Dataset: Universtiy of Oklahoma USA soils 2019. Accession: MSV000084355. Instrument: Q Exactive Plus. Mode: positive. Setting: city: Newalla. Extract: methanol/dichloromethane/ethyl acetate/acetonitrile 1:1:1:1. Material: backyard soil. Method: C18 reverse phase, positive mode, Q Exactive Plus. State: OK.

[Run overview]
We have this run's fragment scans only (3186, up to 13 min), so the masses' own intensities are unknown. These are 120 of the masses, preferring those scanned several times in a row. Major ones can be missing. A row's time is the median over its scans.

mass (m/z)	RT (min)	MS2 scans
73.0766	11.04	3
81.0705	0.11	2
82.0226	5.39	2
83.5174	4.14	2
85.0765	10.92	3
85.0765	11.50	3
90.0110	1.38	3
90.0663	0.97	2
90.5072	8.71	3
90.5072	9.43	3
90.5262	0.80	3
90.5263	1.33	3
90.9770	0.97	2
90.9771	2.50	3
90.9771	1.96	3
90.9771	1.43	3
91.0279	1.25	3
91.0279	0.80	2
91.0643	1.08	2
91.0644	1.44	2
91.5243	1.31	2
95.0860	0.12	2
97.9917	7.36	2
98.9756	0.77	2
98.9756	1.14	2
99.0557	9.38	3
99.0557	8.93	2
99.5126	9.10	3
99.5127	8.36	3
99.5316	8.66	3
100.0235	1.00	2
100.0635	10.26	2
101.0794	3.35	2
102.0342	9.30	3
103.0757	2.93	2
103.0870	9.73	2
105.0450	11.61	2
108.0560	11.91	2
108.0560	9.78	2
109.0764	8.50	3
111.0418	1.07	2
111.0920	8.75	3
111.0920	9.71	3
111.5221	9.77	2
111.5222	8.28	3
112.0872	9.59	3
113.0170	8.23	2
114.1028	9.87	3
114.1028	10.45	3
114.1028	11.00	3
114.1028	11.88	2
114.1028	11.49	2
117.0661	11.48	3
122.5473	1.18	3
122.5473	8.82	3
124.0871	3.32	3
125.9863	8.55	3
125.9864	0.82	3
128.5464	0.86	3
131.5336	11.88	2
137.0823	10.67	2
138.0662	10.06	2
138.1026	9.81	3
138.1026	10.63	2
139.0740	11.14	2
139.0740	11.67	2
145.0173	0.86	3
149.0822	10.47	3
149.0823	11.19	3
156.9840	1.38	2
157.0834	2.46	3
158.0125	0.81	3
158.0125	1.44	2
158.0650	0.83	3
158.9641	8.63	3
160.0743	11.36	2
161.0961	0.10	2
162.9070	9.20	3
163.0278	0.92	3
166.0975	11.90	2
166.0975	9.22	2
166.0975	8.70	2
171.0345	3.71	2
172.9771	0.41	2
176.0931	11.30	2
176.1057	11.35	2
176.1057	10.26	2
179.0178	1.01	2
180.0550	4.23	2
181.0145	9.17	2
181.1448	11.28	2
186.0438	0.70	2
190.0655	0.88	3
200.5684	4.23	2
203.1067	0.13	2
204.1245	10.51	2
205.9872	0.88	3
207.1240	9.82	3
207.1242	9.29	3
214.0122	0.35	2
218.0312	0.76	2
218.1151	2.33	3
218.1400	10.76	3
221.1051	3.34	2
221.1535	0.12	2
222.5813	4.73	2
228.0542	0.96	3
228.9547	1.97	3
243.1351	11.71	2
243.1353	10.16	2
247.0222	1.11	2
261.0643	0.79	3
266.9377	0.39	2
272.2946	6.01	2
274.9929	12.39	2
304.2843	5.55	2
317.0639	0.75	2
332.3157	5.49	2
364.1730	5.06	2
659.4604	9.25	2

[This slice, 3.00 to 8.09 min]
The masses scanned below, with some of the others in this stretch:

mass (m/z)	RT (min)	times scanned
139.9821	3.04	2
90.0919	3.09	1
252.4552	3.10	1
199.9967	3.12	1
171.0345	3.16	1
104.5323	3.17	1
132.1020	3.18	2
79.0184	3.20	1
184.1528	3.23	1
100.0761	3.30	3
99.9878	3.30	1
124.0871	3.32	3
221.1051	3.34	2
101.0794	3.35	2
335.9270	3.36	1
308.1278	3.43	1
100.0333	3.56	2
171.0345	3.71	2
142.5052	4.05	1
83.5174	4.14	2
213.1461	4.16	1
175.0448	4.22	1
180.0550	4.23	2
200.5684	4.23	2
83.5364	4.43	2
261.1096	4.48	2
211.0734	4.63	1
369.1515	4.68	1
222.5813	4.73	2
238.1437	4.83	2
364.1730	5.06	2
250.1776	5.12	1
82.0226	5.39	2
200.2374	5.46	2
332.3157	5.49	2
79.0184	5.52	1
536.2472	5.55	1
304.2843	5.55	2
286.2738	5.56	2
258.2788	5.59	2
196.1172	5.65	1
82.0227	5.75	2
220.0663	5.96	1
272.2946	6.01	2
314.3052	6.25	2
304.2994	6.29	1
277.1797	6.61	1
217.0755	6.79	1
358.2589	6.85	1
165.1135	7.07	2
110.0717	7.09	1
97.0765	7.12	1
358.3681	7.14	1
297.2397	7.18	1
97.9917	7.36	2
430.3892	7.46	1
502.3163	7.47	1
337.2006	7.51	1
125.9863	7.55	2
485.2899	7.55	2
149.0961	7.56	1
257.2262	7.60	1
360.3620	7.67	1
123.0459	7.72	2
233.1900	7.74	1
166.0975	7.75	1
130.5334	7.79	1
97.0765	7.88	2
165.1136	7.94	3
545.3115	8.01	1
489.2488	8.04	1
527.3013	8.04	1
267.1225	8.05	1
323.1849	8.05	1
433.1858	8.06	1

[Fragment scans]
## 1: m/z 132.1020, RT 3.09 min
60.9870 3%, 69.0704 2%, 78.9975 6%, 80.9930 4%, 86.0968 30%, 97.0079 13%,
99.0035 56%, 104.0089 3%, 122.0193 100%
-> Composition C6H14NO2+; not identified further. Much of the strong signal is not assigned to this ion.

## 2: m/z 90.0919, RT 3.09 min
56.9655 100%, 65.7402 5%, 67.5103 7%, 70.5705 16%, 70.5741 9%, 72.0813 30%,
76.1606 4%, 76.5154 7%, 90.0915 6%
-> Composition C4H12NO+; not identified further. This scan alone may not settle the call. Much of the strong signal is not assigned to this ion.

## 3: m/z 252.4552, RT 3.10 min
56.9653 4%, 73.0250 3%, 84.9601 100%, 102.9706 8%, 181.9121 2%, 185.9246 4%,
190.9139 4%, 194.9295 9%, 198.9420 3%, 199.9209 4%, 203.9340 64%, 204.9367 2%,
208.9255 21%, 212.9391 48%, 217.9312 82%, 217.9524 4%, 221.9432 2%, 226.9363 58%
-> Reads as inorganic or metal-containing ion. Confidence 0.80.

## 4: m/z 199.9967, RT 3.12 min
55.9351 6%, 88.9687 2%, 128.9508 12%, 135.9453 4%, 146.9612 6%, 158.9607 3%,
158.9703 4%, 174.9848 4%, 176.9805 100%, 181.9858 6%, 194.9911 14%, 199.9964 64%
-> Reads as inorganic or metal-containing ion. Confidence 0.80.

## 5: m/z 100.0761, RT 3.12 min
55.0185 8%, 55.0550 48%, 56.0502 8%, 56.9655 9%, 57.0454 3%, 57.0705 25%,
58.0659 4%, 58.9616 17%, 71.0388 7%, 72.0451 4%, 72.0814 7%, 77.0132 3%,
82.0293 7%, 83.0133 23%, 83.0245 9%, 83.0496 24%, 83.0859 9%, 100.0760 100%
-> Ion C5H10NO+, likely [M+H]+ of C5H9NO; structure open. Confidence 0.72.
Peak formulas, by exact mass: 55.0185 C3H3O+ loss of C2H7N; 55.0550 C4H7+ loss of CH3NO; 56.0502 C3H6N+ loss of C2H4O; 57.0705 C4H9+ loss of HNCO; 58.0659 C3H8N+ loss of C2H2O; 72.0451 C3H6NO+ loss of C2H4; 72.0814 C4H10N+ loss of CO; 83.0496 C5H7O+ loss of NH3; 100.0760 precursor

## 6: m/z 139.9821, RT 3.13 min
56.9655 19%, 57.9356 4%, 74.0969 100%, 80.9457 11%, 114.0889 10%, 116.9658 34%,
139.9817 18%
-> Reads as inorganic or metal-containing ion. Confidence 0.80.

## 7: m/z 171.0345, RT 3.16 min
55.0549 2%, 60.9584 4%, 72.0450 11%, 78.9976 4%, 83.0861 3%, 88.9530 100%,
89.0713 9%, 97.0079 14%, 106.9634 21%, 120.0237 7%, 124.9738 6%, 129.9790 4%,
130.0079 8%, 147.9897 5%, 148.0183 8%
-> Formula: undetermined. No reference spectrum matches.

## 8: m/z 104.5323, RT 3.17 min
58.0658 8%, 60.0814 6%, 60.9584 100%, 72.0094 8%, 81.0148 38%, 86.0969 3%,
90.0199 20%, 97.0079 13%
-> Formula: undetermined. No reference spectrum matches.

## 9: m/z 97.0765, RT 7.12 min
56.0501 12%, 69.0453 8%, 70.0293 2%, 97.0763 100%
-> Composition C5H9N2+; not identified further. Confidence 1.00. Likely class: Azoles.
Peak formulas, by exact mass: 56.0501 C3H6N+ loss of C2H3N; 69.0453 C3H5N2+ loss of C2H4; 97.0763 precursor

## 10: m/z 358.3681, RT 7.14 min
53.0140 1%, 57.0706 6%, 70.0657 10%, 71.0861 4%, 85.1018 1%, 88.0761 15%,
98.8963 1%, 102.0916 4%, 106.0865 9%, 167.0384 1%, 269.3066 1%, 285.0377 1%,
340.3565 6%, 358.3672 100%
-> Composition C22H48NO2+; not identified further. Confidence 1.00.
Peak formulas, by exact mass: 57.0706 C4H9+; 71.0861 C5H11+; 85.1018 C6H13+; 340.3565 C22H46NO+ loss of H2O; 358.3672 precursor

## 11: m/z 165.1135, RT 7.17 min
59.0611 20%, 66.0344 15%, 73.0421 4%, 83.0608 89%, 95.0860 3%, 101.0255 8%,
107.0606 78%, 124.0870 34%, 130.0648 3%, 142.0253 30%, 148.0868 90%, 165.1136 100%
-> Composition C8H13N4+; not identified further. Confidence 1.00.
Peak formulas, by exact mass: 59.0611 C2H7N2+; 66.0344 C4H4N+ loss of C4H9N3; 83.0608 C4H7N2+ loss of C4H6N2; 107.0606 C6H7N2+ loss of C2H6N2; 124.0870 C6H10N3+ loss of C2H3N; 148.0868 C8H10N3+ loss of NH3; 165.1136 precursor

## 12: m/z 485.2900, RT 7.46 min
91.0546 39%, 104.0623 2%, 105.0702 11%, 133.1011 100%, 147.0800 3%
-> [M+H]+ of C29H40O6; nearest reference c1(CCC)ccc(C2OC(CCC)C3OC(c4ccc(CCC)cc4)OC(C(O)CO)C3O2)cc1, or a close isomer. Class: Benzenoids > Benzene and substituted derivatives.
Peak formulas, by exact mass: 91.0546 C7H7+; 105.0702 C8H9+; 133.1011 C10H13+; 147.0800 C10H11O+

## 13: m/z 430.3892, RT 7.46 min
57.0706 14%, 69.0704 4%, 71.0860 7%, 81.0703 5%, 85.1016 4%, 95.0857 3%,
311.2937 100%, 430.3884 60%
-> Composition C25H52NO4+; not identified further. Confidence 0.93. Likely class: Fatty Acyls.
Chance of each structure for C25H52NO4 [M]+: bis(2-hydroxyethyl)-methyl-(2-octadecanoyloxyethyl)azanium, CCCCCCCCCCCCCCCCCC(=O)OCC[N+](C)(CCO)CCO: 0.36; none of these: 0.64
Peak formulas, by exact mass: 57.0706 C4H9+; 69.0704 C5H9+; 71.0860 C5H11+; 81.0703 C6H9+; 85.1016 C6H13+; 311.2937 C20H39O2+; 430.3884 precursor

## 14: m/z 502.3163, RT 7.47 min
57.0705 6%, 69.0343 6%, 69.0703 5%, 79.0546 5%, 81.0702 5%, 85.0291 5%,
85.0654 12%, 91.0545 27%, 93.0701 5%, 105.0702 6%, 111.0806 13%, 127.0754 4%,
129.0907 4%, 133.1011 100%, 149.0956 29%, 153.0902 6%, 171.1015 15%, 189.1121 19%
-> Appears at about the same time as scan 12, and the two masses fit one molecule, C29H40O6, as [M+H]+ there and [M+NH4]+ here. Likely CCCc1ccc(C2OC(C(O)CO)C3OC(c4ccc(CCC)cc4)OC(CCC)C3O2)cc1 (C29H40O6, [M+NH4]+). Confidence 0.79. Likely class: Benzene and substituted derivatives.
Chance of each structure for C29H40O6 [M+NH4]+: CCCc1ccc(C2OC(C(O)CO)C3OC(c4ccc(CCC)cc4)OC(CCC)C3O2)cc1: 0.79; none of these: 0.21
Peak formulas, by exact mass: 57.0705 C4H9+; 69.0343 C4H5O+; 69.0703 C5H9+; 79.0546 C6H7+; 81.0702 C6H9+; 85.0291 C4H5O2+; 85.0654 C5H9O+; 91.0545 C7H7+ benzyl/tropylium; 93.0701 C7H9+; 105.0702 C8H9+; 111.0806 C7H11O+; 127.0754 C7H11O2+; 129.0907 C7H13O2+; 133.1011 C10H13+; 149.0956 C10H13O+; 171.1015 C9H15O3+; 189.1121 C9H17O4+

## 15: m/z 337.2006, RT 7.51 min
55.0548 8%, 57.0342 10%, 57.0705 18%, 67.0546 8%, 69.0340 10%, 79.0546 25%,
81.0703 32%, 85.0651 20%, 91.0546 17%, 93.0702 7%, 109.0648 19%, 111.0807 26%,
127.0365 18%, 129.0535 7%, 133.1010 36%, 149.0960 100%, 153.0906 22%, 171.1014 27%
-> Ion C19H29O5+, likely [M+H]+ of C19H28O5; structure open. Confidence 0.91.
Peak formulas, by exact mass: 55.0548 C4H7+; 57.0342 C3H5O+; 57.0705 C4H9+; 67.0546 C5H7+; 69.0340 C4H5O+; 79.0546 C6H7+; 81.0703 C6H9+; 85.0651 C5H9O+; 91.0546 C7H7+; 93.0702 C7H9+; 109.0648 C7H9O+; 111.0807 C7H11O+; 133.1010 C10H13+; 149.0960 C10H13O+; 153.0906 C9H13O2+; 171.1014 C9H15O3+

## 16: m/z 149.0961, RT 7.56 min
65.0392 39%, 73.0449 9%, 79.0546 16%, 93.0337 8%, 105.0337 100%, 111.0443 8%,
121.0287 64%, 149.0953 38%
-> Composition C10H13O+; not identified further. Confidence 1.00.
Chance of each structure for C10H12O [M+H]+: Cuminaldehyde, CC(C)c1ccc(C=O)cc1: 0.25; Butyrophenone, CCCC(=O)c1ccccc1: 0.05; none of these: 0.70
Peak formulas, by exact mass: 65.0392 C5H5+ loss of C5H8O; 79.0546 C6H7+ loss of C4H6O; 93.0337 C6H5O+ loss of C4H8; 105.0337 C7H5O+ loss of C3H8; 149.0953 precursor

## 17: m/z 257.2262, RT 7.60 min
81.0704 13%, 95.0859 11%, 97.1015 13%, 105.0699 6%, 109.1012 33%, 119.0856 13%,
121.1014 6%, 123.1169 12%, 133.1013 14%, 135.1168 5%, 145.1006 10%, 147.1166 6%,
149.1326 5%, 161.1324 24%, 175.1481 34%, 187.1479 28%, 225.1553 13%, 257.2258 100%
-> Composition C19H29+; not identified further. Confidence 1.00.
Peak formulas, by exact mass: 81.0704 C6H9+; 95.0859 C7H11+; 97.1015 C7H13+; 105.0699 C8H9+; 109.1012 C8H13+; 119.0856 C9H11+; 121.1014 C9H13+; 123.1169 C9H15+; 133.1013 C10H13+; 135.1168 C10H15+; 145.1006 C11H13+; 147.1166 C11H15+; 149.1326 C11H17+; 161.1324 C12H17+ loss of C7H12; 175.1481 C13H19+ loss of C6H10; 187.1479 C14H19+ loss of C5H10; 257.2258 precursor

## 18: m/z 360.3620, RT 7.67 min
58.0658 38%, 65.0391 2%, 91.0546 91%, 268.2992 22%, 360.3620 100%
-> [M]+ of C25H46N: Cetalkonium, CCCCCCCCCCCCCCCC[N+](C)(C)Cc1ccccc1, or an isomer much like it. Confidence 0.97. Likely class: Benzene and substituted derivatives.
Peak formulas, by exact mass: 58.0658 C3H8N+; 91.0546 C7H7+; 268.2992 C18H38N+ loss of C7H8; 360.3620 precursor

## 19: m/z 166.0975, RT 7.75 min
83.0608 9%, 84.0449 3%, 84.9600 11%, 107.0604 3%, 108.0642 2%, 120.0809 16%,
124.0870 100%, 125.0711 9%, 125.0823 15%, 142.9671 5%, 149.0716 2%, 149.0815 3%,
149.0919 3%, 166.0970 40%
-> Ion C8H12N3O+, likely [M+H]+ of C8H11N3O; structure open. Confidence 0.85.
Peak formulas, by exact mass: 83.0608 C4H7N2+ loss of C4H5NO; 124.0870 C6H10N3+ loss of C2H2O; 125.0711 C6H9N2O+ loss of C2H3N; 166.0970 precursor

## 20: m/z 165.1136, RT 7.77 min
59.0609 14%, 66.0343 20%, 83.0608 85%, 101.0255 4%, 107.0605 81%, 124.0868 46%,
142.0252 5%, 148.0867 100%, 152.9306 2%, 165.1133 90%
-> Composition C8H13N4+; not identified further. Confidence 1.00.
Peak formulas, by exact mass: 59.0609 C2H7N2+; 66.0343 C4H4N+ loss of C4H9N3; 83.0608 C4H7N2+ loss of C4H6N2; 107.0605 C6H7N2+ loss of C2H6N2; 124.0868 C6H10N3+ loss of C2H3N; 148.0867 C8H10N3+ loss of NH3; 165.1133 precursor

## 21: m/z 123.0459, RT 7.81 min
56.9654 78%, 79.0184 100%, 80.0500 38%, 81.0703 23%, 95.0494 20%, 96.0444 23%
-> Fragments with one fitting formula: 79.0184 C5H3O+. Formula: undetermined. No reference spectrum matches.

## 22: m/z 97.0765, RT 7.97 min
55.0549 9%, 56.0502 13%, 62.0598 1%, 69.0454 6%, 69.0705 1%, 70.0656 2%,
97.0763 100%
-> Composition C5H9N2+; not identified further. Confidence 0.93.
Peak formulas, by exact mass: 55.0549 C4H7+ loss of CH2N2; 56.0502 C3H6N+ loss of C2H3N; 69.0454 C3H5N2+ loss of C2H4; 70.0656 C4H8N+ loss of HCN; 97.0763 precursor

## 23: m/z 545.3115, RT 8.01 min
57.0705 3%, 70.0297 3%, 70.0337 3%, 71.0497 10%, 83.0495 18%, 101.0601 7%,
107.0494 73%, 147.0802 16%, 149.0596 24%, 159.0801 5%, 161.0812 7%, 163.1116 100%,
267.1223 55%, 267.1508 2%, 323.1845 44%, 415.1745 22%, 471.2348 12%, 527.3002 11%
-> Composition C31H45O8+; not identified further. Confidence 1.00. Likely class: Benzene and substituted derivatives.
Peak formulas, by exact mass: 71.0497 C4H7O+; 83.0495 C5H7O+; 101.0601 C5H9O2+; 107.0494 C7H7O+; 147.0802 C10H11O+; 149.0596 C9H9O2+; 159.0801 C11H11O+; 161.0812 C7H13O4+; 163.1116 C11H15O+; 267.1223 C14H19O5+; 323.1845 C18H27O5+; 415.1745 C23H27O7+; 527.3002 C31H43O7+ loss of H2O

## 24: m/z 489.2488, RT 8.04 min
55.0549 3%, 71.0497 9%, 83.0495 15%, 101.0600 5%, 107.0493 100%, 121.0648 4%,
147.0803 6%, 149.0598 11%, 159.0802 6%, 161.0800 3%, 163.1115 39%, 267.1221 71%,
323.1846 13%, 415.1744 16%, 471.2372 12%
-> Composition C27H37O8+; not identified further. Confidence 0.97.
Peak formulas, by exact mass: 71.0497 C4H7O+; 83.0495 C5H7O+; 101.0600 C5H9O2+; 107.0493 C7H7O+; 121.0648 C8H9O+; 147.0803 C10H11O+; 149.0598 C9H9O2+; 159.0802 C11H11O+; 163.1115 C11H15O+; 267.1221 C14H19O5+; 323.1846 C18H27O5+; 415.1744 C23H27O7+ loss of C4H10O; 471.2372 C27H35O7+ loss of H2O

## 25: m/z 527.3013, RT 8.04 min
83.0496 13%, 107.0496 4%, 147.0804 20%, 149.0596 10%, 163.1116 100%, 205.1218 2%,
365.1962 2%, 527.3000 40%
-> Composition C31H43O7+; not identified further. Another ion of the same compound would help confirm this. Confidence 0.93.
Peak formulas, by exact mass: 83.0496 C5H7O+; 147.0804 C10H11O+; 149.0596 C9H9O2+; 163.1116 C11H15O+; 527.3000 precursor

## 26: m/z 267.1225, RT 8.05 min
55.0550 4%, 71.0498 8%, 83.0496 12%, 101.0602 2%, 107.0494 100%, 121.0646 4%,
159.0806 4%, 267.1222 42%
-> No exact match. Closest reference: Phomopsolid B, CC=C(C)C(=O)OC1C=CC(=O)OC1C=CC(O)C(C)O ([M+H-H2O]+ 279.1227), shifted by -12.0000 (-C). (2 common, 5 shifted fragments) Ion formula C14H19O5+. Treat the relationship as a lead only.
Peak formulas, by exact mass: 55.0550 C4H7+; 71.0498 C4H7O+; 83.0496 C5H7O+; 101.0602 C5H9O2+; 107.0494 C7H7O+; 121.0646 C8H9O+; 267.1222 precursor

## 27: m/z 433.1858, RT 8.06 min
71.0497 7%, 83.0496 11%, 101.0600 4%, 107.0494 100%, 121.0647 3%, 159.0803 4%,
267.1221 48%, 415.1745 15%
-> Composition C23H29O8+; not identified further. Confidence 0.99.
Peak formulas, by exact mass: 71.0497 C4H7O+; 83.0496 C5H7O+; 101.0600 C5H9O2+; 107.0494 C7H7O+; 159.0803 C11H11O+; 267.1221 C14H19O5+; 415.1745 C23H27O7+ loss of H2O

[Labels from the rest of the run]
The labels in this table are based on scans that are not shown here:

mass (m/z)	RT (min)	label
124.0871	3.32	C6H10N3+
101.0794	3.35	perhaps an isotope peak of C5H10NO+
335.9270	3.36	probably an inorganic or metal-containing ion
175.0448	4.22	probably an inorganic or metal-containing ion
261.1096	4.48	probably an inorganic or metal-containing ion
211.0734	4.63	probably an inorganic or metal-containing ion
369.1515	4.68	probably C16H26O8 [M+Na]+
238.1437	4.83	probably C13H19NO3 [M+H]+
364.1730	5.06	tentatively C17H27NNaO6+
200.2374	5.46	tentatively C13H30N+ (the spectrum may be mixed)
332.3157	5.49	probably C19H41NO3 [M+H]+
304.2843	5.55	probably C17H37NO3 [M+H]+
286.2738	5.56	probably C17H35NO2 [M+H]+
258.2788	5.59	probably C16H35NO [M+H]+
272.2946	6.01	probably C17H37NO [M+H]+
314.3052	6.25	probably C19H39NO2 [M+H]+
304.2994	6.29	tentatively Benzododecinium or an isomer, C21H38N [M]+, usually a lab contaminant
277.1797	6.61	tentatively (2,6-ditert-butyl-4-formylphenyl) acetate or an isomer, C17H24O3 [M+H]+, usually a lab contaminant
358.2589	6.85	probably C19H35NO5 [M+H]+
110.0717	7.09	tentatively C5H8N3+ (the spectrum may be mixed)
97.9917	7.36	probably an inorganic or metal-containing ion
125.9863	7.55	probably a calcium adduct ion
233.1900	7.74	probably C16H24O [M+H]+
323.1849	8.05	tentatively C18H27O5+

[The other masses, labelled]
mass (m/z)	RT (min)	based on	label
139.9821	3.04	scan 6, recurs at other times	probably an inorganic or metal-containing ion (perhaps background, or a peak's tail)
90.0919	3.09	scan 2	probably C4H12NO+ (the spectrum may be mixed)
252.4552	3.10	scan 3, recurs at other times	probably an inorganic or metal-containing ion (perhaps background, or a peak's tail)
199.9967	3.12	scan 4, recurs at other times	probably an inorganic or metal-containing ion (perhaps background, or a peak's tail)
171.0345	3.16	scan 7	unknown
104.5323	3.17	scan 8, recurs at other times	unknown (perhaps background, or a peak's tail)
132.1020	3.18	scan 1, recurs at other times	probably C6H14NO2+ (the spectrum may be mixed) (perhaps background, or a peak's tail)
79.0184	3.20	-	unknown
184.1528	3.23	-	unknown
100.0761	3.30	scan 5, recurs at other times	probably C5H9NO [M+H]+ (perhaps background, or a peak's tail)
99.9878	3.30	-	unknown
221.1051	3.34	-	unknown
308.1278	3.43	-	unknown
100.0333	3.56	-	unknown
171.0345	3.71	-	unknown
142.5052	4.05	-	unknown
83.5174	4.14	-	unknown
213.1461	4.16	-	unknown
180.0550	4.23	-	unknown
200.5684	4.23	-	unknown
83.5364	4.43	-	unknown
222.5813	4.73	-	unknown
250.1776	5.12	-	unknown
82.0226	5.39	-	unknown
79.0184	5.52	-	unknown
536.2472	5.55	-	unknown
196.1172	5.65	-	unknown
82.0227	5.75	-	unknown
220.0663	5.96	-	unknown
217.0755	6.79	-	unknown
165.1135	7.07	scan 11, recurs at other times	C8H13N4+ (perhaps background, or a peak's tail)
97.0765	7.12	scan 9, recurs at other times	C5H9N2+ (perhaps background, or a peak's tail)
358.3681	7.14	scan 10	C22H48NO2+
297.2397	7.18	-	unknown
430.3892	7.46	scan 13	C25H52NO4+
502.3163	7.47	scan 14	likely CCCc1ccc(C2OC(C(O)CO)C3OC(c4ccc(CCC)cc4)OC(CCC)C3O2)cc1, C29H40O6 [M+NH4]+
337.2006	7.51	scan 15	probably C19H28O5 [M+H]+
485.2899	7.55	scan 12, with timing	probably [M+H]+ of the molecule that gives 502.3163 (C29H40O6)
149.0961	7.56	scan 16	C10H13O+
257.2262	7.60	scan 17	C19H29+
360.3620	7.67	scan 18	Cetalkonium or an isomer, C25H46N [M]+, usually a lab contaminant
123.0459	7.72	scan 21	unknown
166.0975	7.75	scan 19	probably C8H11N3O [M+H]+
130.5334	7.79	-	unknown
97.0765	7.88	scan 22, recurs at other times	C5H9N2+ (perhaps background, or a peak's tail)
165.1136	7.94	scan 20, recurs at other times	C8H13N4+ (perhaps background, or a peak's tail)
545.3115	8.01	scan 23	C31H45O8+
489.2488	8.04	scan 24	C27H37O8+
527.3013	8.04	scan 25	probably C31H43O7+
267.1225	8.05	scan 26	C14H19O5+
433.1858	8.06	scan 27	C23H29O8+

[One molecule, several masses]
- At 7.47 min, 2 masses probably come from one molecule, likely CCCc1ccc(C2OC(C(O)CO)C3OC(c4ccc(CCC)cc4)OC(CCC)C3O2)cc1 (C29H40O6): 502.3163 [M+NH4]+ and 485.2899 [M+H]+.